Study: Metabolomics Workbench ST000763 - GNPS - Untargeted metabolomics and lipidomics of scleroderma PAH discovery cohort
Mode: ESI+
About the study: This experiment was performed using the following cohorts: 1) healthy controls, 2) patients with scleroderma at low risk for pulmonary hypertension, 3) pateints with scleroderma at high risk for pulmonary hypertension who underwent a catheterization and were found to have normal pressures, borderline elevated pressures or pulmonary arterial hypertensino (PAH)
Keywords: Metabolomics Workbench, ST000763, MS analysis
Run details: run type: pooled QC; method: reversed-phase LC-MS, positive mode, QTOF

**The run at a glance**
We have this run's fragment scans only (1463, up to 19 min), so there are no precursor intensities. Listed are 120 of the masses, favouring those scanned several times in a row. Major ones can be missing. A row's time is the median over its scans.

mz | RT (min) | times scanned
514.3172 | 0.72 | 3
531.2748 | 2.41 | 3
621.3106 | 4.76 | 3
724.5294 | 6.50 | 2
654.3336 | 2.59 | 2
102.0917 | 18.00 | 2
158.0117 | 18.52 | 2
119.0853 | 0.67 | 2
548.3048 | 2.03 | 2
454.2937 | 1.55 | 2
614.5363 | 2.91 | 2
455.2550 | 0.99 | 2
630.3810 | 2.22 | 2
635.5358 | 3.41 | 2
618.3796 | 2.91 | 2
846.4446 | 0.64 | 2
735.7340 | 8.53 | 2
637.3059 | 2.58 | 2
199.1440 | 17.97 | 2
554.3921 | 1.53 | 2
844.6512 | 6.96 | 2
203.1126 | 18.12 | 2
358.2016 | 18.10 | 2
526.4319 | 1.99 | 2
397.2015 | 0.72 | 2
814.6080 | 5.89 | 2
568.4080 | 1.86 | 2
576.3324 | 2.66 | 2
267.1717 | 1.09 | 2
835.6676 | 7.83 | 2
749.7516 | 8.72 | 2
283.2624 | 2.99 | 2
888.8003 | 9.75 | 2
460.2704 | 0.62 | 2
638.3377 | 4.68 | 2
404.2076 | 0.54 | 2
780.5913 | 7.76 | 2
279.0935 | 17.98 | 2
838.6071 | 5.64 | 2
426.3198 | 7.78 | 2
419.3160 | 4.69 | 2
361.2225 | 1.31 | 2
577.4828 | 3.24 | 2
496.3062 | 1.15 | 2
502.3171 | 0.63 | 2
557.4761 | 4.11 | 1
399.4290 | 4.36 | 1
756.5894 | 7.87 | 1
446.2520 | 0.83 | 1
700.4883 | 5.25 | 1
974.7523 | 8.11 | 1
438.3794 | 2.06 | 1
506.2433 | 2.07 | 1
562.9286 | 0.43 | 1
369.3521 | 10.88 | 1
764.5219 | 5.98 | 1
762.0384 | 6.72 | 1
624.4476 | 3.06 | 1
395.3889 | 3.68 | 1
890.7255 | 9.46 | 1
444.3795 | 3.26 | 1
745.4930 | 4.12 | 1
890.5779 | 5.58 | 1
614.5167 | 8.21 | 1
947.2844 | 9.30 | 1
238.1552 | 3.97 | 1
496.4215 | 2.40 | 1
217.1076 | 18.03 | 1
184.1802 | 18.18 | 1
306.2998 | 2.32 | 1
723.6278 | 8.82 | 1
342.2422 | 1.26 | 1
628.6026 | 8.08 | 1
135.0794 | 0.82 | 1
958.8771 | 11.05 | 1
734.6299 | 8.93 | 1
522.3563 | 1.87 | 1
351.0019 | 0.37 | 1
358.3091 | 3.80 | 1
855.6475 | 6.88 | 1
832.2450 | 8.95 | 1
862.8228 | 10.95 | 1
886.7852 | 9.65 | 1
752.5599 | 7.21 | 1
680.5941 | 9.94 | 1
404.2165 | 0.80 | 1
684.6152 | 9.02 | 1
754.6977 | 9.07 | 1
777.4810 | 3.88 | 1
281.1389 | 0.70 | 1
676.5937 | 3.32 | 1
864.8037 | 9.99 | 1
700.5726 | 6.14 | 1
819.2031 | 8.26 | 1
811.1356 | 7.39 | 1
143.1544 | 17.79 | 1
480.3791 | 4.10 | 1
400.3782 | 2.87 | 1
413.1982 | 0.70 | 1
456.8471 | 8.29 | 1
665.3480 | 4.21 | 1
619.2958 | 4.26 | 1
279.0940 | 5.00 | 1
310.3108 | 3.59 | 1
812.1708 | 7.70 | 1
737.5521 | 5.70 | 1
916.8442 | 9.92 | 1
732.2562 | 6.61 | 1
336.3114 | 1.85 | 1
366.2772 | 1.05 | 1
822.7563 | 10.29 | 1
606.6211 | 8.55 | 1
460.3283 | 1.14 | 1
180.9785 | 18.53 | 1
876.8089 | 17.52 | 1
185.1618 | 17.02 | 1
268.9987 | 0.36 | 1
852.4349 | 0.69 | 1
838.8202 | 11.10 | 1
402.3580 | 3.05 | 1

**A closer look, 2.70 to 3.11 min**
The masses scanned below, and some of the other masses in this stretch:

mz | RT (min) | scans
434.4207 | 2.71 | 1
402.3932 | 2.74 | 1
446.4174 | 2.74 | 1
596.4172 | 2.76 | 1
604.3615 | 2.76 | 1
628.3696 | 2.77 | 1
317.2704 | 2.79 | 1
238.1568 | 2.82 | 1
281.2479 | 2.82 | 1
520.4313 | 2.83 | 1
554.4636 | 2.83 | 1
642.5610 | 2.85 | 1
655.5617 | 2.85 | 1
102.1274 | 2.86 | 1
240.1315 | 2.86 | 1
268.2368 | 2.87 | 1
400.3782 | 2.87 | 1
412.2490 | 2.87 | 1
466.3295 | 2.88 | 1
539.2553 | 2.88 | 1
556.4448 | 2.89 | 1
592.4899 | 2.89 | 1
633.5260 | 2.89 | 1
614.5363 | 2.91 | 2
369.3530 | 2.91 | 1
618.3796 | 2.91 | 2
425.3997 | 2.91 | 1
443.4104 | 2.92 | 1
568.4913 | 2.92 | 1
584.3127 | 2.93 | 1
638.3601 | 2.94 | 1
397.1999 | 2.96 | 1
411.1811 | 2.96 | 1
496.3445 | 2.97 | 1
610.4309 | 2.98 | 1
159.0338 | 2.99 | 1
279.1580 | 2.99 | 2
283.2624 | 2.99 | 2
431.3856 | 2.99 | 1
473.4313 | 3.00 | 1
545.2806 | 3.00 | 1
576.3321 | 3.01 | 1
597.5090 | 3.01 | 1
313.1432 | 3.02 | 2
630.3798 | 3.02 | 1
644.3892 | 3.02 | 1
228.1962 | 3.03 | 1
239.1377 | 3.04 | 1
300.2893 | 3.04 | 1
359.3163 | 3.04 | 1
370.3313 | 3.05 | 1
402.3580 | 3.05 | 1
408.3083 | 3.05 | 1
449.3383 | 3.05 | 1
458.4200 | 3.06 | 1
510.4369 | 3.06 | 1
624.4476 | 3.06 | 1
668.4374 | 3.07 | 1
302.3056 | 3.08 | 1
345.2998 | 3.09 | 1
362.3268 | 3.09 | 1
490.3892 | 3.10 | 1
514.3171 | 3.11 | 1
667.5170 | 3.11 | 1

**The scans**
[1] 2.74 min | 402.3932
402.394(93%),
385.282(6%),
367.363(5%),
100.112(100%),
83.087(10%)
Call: Ion formula probably C24H52NO3+. A better scan would help confirm this.
Annotated peaks:
- 100.112: C6H14N+
- 402.394: C24H52NO3+ precursor

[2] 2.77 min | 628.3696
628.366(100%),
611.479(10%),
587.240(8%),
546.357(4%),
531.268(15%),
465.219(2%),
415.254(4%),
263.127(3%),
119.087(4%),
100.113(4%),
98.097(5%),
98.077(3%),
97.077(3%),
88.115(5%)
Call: Low-mass fragments fit 100.113 C6H14N+, 98.097 C6H12N+. No formula scored well. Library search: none.

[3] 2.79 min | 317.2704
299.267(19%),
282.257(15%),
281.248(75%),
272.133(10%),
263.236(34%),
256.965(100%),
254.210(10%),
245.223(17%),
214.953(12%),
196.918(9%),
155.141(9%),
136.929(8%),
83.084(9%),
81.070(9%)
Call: Ion formula C18H37O4+; adduct and structure open.

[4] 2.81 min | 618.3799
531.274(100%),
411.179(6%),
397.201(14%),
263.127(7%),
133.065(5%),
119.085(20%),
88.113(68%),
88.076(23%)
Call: Ranked ion formulas (unconfirmed): C38H52NO6+, score 0.58. If C38H52NO6+: assigned ions: 531.274 C33H39O6+, 411.179 C24H27O6+, 397.201 C24H29O5+, 263.127 C15H19O4+, 133.065 C9H9O+, 119.085 C9H11+, 88.113 C5H14N+, 88.076 C4H10NO+. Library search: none.

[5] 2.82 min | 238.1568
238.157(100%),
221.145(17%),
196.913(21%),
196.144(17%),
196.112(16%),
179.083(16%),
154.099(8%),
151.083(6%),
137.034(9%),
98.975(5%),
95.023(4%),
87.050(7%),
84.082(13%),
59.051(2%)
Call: Ion formula probably C12H20N3O2+. A better scan would help confirm this.

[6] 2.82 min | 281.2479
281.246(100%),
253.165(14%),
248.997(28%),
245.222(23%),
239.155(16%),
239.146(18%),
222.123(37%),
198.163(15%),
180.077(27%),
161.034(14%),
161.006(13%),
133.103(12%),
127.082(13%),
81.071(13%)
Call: Low-mass fragments fit 81.071 C6H9+. No formula scored well. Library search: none.

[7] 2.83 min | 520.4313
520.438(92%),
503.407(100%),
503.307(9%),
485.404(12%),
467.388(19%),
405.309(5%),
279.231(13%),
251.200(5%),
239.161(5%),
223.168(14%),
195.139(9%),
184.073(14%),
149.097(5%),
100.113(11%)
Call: Low-mass fragments fit 149.097 C10H13O+. Ranked ion formulas (unconfirmed): C27H58N3O6+, score 0.10. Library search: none.

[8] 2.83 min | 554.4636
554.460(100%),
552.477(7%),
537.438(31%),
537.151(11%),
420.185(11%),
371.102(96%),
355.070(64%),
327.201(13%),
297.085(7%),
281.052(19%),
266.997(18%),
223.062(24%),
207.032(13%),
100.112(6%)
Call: Mass differences fit NH3 to 537.438. Low-mass fragments fit 100.112 C6H14N+. No formula scored well. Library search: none.

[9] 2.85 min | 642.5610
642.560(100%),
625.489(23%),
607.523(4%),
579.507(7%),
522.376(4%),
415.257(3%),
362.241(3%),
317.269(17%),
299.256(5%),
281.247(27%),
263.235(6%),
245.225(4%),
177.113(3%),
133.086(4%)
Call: Mass differences fit H2O + NH3 to 607.523. No formula scored well. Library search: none.

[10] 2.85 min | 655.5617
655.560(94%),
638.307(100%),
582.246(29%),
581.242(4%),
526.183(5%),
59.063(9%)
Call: Ion formula probably C38H75N2O6+. Another ion of the same compound would help confirm this.

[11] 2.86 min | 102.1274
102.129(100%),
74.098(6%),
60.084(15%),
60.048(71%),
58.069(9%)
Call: Ion formula probably C6H16N+.

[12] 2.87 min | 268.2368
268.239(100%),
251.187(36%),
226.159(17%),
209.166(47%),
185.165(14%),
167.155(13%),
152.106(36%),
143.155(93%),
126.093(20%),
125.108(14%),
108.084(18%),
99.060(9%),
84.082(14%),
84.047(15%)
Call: Low-mass fragments fit 167.155 C10H19N2+, 143.155 C8H19N2+. No formula scored well. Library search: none.

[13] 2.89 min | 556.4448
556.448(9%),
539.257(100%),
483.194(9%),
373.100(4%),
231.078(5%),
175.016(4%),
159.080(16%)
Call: Ion formula probably C28H62NO9+. Some main peaks are unassigned, so the spectrum may be mixed.

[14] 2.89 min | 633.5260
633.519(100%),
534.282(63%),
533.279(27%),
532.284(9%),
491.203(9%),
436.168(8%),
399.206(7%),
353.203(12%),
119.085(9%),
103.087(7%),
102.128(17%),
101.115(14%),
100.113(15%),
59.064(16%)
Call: Low-mass fragments fit 119.085 C9H11+, 103.087 C4H11N2O+, 102.128 C6H16N+, 100.113 C6H14N+. No formula scored well. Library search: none.

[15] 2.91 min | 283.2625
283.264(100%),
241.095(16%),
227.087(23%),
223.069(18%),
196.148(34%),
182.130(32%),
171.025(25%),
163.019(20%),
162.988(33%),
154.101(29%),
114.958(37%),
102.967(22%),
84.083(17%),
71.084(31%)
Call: No formula scored well. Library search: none.

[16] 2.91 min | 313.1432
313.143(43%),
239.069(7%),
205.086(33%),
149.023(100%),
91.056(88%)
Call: Likely Benzyl butyl phthalate, CCCCOC(=O)c1ccccc1C(=O)OCc1ccccc1 or a close isomer (C19H20O4, [M+H]+). Class: Benzene and substituted derivatives. A better scan would help confirm this.
Annotated peaks:
- 149.023: C8H5O3+
- 205.086: C12H13O3+
- 313.143: C19H21O4+ precursor

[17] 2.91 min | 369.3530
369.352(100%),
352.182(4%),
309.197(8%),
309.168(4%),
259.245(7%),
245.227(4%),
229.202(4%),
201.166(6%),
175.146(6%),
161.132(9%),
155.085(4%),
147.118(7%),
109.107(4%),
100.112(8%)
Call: Ion formula probably C27H45+. May be an in-source fragment.

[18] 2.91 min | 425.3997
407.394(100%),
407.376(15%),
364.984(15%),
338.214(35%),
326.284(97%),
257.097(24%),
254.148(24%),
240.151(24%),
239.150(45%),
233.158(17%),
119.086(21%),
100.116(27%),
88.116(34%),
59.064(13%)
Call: Ion formula probably C27H53O3+. Another ion of the same compound would help confirm this.

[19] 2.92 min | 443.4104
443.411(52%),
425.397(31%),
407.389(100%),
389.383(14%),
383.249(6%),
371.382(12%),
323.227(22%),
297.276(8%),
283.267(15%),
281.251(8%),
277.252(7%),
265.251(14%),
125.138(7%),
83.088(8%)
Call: Ion formula C27H55O4+; adduct and structure open. A better scan would help confirm this.

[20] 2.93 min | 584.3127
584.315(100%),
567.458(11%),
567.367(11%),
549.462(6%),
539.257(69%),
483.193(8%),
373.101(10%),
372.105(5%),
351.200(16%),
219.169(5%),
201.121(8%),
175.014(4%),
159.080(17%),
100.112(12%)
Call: Mass differences fit C2H7N to 539.257. Low-mass fragments fit 100.112 C6H14N+. No formula scored well. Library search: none.

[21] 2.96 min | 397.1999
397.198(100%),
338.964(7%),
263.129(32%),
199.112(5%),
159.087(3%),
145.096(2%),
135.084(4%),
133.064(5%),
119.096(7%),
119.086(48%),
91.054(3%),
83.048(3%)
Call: Low-mass fragments fit 119.086 C9H11+, 91.054 C7H7+. No formula scored well. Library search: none.

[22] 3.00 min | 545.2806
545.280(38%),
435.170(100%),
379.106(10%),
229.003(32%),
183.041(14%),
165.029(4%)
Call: Ranked ion formulas (unconfirmed): C28H41N4O5S+, score 0.10. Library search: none.

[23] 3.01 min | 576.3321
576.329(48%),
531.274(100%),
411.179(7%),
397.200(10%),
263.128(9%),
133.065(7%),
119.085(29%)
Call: Mass differences fit C2H7N to 531.274. Ranked ion formulas (unconfirmed): C35H46NO6+, score 0.53; C28H51NO9P+, score 0.25. If C35H46NO6+: fragment formulas: 531.274 C33H39O6+, 411.179 C24H27O6+, 397.200 C24H29O5+, 263.128 C15H19O4+, 133.065 C9H9O+, 119.085 C9H11+. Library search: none.

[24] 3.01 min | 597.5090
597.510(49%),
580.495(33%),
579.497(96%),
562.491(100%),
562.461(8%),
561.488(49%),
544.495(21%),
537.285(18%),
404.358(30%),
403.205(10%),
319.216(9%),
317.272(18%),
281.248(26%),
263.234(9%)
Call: Ion formula probably C36H69O6+. A better scan would help confirm this.

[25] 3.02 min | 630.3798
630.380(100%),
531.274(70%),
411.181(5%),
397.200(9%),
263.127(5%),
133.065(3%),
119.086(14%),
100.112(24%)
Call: Low-mass fragments fit 119.086 C9H11+, 100.112 C6H14N+. Ranked ion formulas (unconfirmed): C39H52NO6+, score 0.49. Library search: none.

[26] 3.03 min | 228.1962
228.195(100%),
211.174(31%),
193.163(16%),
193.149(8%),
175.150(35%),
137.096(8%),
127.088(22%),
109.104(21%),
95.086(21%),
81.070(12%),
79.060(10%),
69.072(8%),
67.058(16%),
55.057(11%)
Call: Ion formula C13H26NO2+; adduct and structure open. A better scan would help confirm this.

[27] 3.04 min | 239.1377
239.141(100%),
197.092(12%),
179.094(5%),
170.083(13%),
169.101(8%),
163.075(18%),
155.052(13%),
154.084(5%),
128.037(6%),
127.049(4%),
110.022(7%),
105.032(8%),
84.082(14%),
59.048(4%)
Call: Mass differences fit C3H6 to 197.092. No formula scored well. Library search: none.

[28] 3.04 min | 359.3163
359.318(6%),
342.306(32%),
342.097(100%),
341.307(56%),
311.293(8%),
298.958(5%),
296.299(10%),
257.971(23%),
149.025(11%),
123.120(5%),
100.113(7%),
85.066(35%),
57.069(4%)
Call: Ion formula probably C21H43O4+.

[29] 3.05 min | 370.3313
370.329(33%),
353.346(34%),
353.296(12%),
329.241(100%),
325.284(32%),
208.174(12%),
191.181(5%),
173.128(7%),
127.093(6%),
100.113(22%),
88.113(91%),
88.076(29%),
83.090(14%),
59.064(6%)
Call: Low-mass fragments fit 100.113 C6H14N+, 88.076 C4H10NO+. No formula scored well. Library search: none.

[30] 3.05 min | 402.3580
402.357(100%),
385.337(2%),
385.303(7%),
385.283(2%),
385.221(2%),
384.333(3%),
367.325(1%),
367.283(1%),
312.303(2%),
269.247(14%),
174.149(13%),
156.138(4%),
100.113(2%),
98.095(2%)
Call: Ion formula probably C23H48NO4+. A better scan would help confirm this.
Annotated peaks:
- 100.113: C6H14N+
- 156.138: C9H18NO+
- 174.149: C9H20NO2+
- 269.247: C17H33O2+
- 402.357: C23H48NO4+ precursor

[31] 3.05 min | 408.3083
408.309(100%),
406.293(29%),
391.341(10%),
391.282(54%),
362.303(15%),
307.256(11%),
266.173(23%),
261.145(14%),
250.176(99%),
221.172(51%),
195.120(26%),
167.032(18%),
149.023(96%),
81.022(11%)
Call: Ion formula probably C22H43NNaO4+. Another ion of the same compound would help confirm this.

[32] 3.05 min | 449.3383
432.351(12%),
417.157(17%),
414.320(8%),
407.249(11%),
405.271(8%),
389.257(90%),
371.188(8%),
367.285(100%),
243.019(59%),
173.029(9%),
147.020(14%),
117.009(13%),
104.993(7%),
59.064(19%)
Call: Ion formula probably C26H45N2O4+. Another ion of the same compound would help confirm this.
Annotated peaks:
- 367.285: C22H39O4+ loss of C4H6N2
- 389.257: C23H35NO4+•

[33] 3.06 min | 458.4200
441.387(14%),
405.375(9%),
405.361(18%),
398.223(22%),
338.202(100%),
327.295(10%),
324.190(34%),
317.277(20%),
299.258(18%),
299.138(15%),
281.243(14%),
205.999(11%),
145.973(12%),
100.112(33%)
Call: Low-mass fragments fit 100.112 C6H14N+. No formula scored well. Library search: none.

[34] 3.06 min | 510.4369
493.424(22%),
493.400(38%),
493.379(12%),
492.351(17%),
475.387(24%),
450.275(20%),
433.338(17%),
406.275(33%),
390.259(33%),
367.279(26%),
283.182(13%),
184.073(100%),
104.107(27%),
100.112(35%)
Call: Low-mass fragments fit 104.107 C5H14NO+, 100.112 C6H14N+. No formula scored well. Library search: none.

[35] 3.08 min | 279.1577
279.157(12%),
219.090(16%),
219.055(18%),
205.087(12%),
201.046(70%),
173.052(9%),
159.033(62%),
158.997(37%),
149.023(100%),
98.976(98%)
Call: Reads as calcium adduct ion (CaC10H27N2O4+).

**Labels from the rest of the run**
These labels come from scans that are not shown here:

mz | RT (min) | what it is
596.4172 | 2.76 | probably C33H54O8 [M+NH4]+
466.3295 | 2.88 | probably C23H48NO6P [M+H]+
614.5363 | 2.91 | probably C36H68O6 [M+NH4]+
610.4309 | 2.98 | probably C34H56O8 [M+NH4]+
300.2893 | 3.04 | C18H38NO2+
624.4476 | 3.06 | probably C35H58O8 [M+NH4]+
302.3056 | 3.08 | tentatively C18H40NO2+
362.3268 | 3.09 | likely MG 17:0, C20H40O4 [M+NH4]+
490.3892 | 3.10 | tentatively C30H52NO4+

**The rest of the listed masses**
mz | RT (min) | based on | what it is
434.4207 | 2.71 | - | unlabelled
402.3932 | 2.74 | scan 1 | tentatively C24H52NO3+
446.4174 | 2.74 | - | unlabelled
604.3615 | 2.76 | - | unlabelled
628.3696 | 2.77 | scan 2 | unlabelled
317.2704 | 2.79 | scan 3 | probably C18H37O4+
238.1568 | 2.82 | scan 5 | tentatively C12H20N3O2+
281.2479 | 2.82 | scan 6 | unlabelled
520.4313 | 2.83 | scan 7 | unlabelled
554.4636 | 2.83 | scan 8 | unlabelled
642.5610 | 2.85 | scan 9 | unlabelled
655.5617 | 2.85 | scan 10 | tentatively C38H75N2O6+
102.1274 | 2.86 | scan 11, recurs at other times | tentatively C6H16N+ (perhaps background, or a peak's tail)
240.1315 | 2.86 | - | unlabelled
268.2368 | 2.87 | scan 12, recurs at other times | unlabelled (perhaps background, or a peak's tail)
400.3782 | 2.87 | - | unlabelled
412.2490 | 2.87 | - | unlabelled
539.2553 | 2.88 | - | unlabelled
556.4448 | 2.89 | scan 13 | tentatively C28H62NO9+ (the spectrum may be mixed)
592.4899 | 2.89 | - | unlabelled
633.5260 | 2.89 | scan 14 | unlabelled
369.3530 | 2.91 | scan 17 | tentatively C27H45+
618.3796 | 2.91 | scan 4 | unlabelled
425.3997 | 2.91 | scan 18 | tentatively C27H53O3+
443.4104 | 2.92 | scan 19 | probably C27H55O4+
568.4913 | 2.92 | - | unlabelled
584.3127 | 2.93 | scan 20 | unlabelled
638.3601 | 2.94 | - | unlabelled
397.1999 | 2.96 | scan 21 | unlabelled
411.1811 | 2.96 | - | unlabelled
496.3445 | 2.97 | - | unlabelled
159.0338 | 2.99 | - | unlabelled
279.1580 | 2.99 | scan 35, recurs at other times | probably a calcium adduct ion (perhaps background, or a peak's tail)
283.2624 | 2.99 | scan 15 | unlabelled
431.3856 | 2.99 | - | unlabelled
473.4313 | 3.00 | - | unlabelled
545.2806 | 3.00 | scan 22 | unlabelled
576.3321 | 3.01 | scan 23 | unlabelled
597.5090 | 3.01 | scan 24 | tentatively C36H69O6+
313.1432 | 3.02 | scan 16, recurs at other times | likely Benzyl butyl phthalate or an isomer, C19H20O4 [M+H]+, usually a lab contaminant (perhaps background, or a peak's tail)
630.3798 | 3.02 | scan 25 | unlabelled
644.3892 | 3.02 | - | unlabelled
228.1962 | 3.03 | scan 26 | probably C13H26NO2+
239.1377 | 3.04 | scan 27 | unlabelled
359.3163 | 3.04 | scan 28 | tentatively C21H43O4+
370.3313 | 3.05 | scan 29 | unlabelled
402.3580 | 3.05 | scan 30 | tentatively C23H48NO4+
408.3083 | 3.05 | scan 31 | tentatively C22H43NNaO4+
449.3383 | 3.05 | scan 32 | tentatively C26H45N2O4+
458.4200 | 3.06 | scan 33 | unlabelled
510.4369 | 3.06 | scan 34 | unlabelled
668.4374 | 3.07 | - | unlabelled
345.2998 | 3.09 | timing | probably [M+H]+ of the molecule that gives 362.3268 (likely MG 17:0)
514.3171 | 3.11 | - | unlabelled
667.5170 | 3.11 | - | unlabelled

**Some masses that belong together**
- At 3.09 min, 2 masses probably come from one molecule, likely MG 17:0 (C20H40O4): 362.3268 [M+NH4]+ and 345.2998 [M+H]+.